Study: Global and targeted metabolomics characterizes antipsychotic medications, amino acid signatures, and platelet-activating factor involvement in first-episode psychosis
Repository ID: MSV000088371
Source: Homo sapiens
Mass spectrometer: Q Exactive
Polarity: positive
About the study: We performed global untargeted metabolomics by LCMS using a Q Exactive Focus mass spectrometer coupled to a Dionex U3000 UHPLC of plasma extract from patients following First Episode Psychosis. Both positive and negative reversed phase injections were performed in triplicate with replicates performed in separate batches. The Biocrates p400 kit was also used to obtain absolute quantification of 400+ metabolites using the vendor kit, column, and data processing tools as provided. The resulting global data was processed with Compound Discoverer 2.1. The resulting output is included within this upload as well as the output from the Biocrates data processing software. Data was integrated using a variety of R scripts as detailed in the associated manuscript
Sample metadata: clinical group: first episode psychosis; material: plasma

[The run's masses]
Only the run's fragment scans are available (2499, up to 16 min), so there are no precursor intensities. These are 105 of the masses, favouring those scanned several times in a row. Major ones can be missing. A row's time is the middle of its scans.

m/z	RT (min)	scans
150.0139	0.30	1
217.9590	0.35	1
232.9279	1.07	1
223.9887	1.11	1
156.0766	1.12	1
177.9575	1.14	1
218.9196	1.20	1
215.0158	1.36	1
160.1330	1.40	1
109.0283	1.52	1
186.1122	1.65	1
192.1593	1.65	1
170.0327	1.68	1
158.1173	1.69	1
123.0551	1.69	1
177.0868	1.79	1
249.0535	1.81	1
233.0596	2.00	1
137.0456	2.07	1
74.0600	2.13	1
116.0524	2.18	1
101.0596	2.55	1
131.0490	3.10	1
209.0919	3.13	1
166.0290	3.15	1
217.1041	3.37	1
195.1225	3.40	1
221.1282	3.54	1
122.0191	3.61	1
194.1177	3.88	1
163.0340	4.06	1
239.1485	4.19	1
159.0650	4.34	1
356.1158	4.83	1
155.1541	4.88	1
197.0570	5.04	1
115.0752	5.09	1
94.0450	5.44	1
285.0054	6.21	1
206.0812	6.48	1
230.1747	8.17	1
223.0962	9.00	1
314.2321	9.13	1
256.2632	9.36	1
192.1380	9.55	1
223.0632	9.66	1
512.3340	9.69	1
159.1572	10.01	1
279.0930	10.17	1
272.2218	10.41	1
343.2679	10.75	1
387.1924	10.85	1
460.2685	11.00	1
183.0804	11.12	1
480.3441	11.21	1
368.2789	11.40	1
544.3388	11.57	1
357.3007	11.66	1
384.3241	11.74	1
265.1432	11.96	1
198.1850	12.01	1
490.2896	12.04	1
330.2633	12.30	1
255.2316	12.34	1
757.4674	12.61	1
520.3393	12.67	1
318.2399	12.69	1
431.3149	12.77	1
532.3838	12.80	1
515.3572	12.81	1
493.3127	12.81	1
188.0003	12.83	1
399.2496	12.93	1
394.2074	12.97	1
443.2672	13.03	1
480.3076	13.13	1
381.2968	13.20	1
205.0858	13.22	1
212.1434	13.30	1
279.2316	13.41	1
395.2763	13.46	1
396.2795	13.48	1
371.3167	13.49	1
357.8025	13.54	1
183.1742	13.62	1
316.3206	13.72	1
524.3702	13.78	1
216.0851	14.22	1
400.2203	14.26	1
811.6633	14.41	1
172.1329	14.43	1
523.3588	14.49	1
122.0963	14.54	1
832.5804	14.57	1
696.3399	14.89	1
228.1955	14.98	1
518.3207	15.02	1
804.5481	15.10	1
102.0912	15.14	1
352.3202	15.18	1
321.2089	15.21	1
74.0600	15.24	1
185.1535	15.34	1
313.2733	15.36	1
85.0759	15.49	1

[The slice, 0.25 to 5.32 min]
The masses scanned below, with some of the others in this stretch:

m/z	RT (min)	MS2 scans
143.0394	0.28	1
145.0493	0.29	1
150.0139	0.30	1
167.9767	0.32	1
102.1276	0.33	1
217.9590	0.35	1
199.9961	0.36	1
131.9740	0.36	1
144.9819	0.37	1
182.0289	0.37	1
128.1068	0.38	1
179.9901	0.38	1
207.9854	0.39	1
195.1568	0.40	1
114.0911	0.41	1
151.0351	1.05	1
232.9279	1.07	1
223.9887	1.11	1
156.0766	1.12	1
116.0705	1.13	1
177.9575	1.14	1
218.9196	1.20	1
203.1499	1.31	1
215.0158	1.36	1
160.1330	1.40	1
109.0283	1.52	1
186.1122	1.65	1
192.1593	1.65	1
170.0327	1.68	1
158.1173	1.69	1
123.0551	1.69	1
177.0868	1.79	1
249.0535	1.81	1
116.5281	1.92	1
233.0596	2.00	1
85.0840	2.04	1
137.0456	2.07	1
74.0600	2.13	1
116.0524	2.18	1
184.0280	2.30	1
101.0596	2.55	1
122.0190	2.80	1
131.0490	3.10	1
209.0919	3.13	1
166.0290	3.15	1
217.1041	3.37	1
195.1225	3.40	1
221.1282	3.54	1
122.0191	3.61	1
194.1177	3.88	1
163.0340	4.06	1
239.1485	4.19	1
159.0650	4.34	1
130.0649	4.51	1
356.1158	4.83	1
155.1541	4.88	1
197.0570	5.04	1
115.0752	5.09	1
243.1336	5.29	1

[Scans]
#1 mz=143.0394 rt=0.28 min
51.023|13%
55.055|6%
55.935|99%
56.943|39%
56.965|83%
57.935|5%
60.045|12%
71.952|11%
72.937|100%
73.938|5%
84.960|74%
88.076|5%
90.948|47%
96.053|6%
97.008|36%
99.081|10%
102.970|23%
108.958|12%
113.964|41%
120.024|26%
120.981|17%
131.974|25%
Low-mass fragments fit 51.023 C4H3+.

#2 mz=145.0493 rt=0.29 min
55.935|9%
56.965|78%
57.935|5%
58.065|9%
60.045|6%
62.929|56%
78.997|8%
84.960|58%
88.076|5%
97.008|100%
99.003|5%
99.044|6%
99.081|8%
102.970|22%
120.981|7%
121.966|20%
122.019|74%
Tentative composition C6H9O4+. The call may need more than this one scan. Much of the strong signal is not assigned to this ion.

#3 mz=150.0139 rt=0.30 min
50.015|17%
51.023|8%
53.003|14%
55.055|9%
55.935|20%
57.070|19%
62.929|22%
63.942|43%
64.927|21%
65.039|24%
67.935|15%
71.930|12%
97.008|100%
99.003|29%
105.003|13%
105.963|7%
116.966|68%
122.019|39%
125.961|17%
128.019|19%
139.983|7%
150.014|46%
Neutral losses: CO to 122.019.

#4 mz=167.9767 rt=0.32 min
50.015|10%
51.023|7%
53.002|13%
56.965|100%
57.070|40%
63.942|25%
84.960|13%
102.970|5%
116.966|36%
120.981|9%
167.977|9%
Likely inorganic or metal-containing ion. Confidence 0.80.

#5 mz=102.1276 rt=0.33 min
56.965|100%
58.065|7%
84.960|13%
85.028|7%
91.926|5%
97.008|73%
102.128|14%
Tentative composition C6H16N+. Much of the strong signal is not assigned to this ion.

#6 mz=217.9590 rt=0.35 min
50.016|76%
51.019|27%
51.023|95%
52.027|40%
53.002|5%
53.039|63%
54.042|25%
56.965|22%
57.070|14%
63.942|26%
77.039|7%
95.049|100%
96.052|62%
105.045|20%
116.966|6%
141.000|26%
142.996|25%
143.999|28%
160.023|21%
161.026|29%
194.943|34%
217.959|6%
Unknown.

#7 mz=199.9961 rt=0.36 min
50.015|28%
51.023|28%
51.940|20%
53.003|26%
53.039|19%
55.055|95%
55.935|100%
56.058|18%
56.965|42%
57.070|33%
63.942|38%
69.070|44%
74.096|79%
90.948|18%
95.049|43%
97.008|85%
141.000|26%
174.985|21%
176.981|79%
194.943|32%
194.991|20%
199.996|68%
No annotation.

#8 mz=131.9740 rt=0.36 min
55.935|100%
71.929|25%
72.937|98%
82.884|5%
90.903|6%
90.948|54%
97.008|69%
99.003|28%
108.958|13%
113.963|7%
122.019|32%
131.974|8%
Likely inorganic or metal-containing ion. Confidence 0.80.

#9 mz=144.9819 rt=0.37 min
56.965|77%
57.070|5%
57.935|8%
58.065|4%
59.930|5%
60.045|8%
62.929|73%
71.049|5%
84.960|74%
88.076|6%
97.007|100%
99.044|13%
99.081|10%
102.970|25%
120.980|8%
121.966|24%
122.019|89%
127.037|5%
Likely inorganic or metal-containing ion. A better scan would help confirm this. Confidence 0.78.

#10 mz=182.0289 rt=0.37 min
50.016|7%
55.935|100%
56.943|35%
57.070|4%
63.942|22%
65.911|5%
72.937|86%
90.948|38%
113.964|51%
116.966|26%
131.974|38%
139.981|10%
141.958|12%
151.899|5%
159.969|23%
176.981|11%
Likely inorganic or metal-containing ion. Confidence 0.80.

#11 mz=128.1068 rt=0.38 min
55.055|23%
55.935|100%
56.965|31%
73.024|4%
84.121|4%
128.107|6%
Ion formula C7H14NO+; adduct and structure open. Much of the strong signal is not assigned to this ion.

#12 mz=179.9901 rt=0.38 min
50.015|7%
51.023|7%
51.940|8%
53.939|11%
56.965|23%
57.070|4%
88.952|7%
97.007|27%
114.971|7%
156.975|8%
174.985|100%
Likely inorganic or metal-containing ion. Confidence 0.80.

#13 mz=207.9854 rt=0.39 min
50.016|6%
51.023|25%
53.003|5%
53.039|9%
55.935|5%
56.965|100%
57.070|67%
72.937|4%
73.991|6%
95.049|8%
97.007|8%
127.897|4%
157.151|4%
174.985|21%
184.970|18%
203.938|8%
No annotation.

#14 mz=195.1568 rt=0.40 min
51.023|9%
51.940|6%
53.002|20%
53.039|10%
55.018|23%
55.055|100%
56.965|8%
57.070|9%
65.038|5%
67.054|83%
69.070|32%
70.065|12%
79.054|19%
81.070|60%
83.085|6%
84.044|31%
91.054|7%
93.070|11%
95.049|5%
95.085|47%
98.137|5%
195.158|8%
Tentative composition C12H20NO+. What was isolated is the M+1 isotope of that ion. Confidence 0.75.

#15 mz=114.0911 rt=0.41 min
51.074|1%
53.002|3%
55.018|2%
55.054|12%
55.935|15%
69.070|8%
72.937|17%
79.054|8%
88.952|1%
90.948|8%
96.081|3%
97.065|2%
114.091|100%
Likely formula C6H11NO ([M+H]+, ion C6H12NO+).

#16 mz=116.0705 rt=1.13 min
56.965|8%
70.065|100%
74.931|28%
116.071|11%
Likely formula C5H9NO2 ([M+H]+, ion C5H10NO2+). Confidence 0.96. Class: Carboxylic acids and derivatives.
Ranked candidates for C5H9NO2 [M+H]+: Proline, O=C(O)C1CCCN1 (38%); 2-amino-3-methylbut-3-enoic acid, C=C(C)C(N)C(=O)O (4%); not listed (58%)
Peaks: 70.065: C4H8N+ (loss of CH2O2); 116.071: C5H10NO2+ (precursor)

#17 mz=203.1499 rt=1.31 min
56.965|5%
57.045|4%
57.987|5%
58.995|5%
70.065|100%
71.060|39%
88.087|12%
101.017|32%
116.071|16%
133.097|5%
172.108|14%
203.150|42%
Best structure, with high confidence: Symmetric dimethylarginine, CN=C(NC)NCCCC(N)C(=O)O (C8H18N4O2, [M+H]+). Confidence 0.90. Class: Carboxylic acids and derivatives.
Ranked candidates for C8H18N4O2 [M+H]+: Symmetric dimethylarginine, CN=C(NC)NCCCC(N)C(=O)O (90%); not listed (10%)
Peaks: 57.045: C2H5N2+ (loss of C6H14N2O2); 70.065: C4H8N+ (loss of C4H11N3O2); 71.060: C3H7N2+ (loss of C5H12N2O2); 88.087: C3H10N3+ (loss of C5H9NO2); 116.071: C5H10NO2+ (loss of C3H9N3); 133.097: C5H13N2O2+ (loss of C3H6N2); 172.108: C7H14N3O2+ (loss of CH5N); 203.150: C8H19N4O2+ (precursor)

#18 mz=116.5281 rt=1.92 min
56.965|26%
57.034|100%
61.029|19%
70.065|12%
No annotation.

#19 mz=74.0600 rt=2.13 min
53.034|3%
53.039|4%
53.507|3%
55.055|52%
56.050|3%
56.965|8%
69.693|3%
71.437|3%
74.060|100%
Ion formula C3H8NO+; adduct and structure open.

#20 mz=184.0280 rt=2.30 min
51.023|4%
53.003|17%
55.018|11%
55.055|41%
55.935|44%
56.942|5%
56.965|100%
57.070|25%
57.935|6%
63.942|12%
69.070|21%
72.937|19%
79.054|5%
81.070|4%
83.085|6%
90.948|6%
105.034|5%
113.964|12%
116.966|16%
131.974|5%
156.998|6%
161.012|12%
Low-mass fragments fit 79.054 C6H7+, 55.055 C4H7+, 55.018 C3H3O+.

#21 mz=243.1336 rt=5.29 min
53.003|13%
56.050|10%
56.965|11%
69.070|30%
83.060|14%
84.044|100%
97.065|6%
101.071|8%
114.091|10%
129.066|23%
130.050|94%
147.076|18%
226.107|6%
Likely formula C11H18N2O4 ([M+H]+, ion C11H19N2O4+). Confidence 0.73. Class: Carboxylic acids and derivatives.
Peaks: 53.003: C3HO+ (loss of C8H18N2O3); 56.050: C3H6N+ (loss of C8H13NO4); 69.070: C5H9+ (loss of C6H10N2O4); 83.060: C4H7N2+ (loss of C7H12O4); 84.044: C4H6NO+ (loss of C7H13NO3); 97.065: C6H9O+ (loss of C5H10N2O3); 101.071: C4H9N2O+ (loss of C7H10O3); 114.091: C6H12NO+ (loss of C5H7NO3); 129.066: C5H9N2O2+ (loss of C6H10O2); 130.050: C5H8NO3+ (loss of C6H11NO); 147.076: C5H11N2O3+ (loss of C6H8O); 226.107: C11H16NO4+ (loss of NH3)

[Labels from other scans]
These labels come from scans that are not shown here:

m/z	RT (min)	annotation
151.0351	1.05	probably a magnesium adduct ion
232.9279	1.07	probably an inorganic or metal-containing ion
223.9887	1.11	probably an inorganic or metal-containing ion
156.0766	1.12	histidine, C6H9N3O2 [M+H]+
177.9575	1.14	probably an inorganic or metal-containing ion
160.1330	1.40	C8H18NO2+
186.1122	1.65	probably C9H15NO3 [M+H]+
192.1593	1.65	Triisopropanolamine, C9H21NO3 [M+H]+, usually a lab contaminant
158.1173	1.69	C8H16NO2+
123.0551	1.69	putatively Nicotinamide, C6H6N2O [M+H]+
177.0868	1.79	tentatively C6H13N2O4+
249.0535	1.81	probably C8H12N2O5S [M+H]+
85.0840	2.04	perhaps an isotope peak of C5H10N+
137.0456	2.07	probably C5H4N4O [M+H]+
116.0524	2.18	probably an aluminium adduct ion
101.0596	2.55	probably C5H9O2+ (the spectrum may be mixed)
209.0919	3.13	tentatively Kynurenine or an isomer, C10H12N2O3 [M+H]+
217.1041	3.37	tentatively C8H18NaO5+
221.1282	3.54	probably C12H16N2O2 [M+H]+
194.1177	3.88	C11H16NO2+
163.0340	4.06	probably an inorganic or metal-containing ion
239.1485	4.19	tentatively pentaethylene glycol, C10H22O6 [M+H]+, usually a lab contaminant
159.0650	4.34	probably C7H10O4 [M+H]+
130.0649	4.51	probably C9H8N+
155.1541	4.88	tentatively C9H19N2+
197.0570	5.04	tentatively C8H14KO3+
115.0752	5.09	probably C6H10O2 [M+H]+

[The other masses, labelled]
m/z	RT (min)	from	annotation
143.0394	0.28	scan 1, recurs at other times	unlabelled (perhaps background, or a peak's tail)
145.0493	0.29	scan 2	tentatively C6H9O4+ (the spectrum may be mixed)
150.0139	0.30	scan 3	unlabelled
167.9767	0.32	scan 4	probably an inorganic or metal-containing ion
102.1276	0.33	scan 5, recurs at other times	tentatively C6H16N+ (the spectrum may be mixed) (perhaps background, or a peak's tail)
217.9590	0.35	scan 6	unlabelled
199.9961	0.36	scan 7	unlabelled
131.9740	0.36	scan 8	probably an inorganic or metal-containing ion
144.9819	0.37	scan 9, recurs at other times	probably an inorganic or metal-containing ion (perhaps background, or a peak's tail)
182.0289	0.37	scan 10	probably an inorganic or metal-containing ion
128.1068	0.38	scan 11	probably C7H14NO+ (the spectrum may be mixed)
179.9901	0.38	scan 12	probably an inorganic or metal-containing ion
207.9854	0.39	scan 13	unlabelled
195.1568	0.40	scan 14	perhaps an isotope peak of C12H20NO+
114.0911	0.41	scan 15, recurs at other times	probably C6H11NO [M+H]+ (perhaps background, or a peak's tail)
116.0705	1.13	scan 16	probably C5H9NO2 [M+H]+
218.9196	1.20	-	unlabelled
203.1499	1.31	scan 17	Symmetric dimethylarginine, C8H18N4O2 [M+H]+
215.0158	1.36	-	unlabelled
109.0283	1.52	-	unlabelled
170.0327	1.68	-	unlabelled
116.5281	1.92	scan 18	unlabelled
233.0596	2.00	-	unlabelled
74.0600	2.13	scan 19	probably C3H8NO+
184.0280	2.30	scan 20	unlabelled
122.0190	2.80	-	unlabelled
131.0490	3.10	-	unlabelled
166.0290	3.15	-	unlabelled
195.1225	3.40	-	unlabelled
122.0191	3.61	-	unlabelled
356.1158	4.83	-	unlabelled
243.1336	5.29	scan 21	probably C11H18N2O4 [M+H]+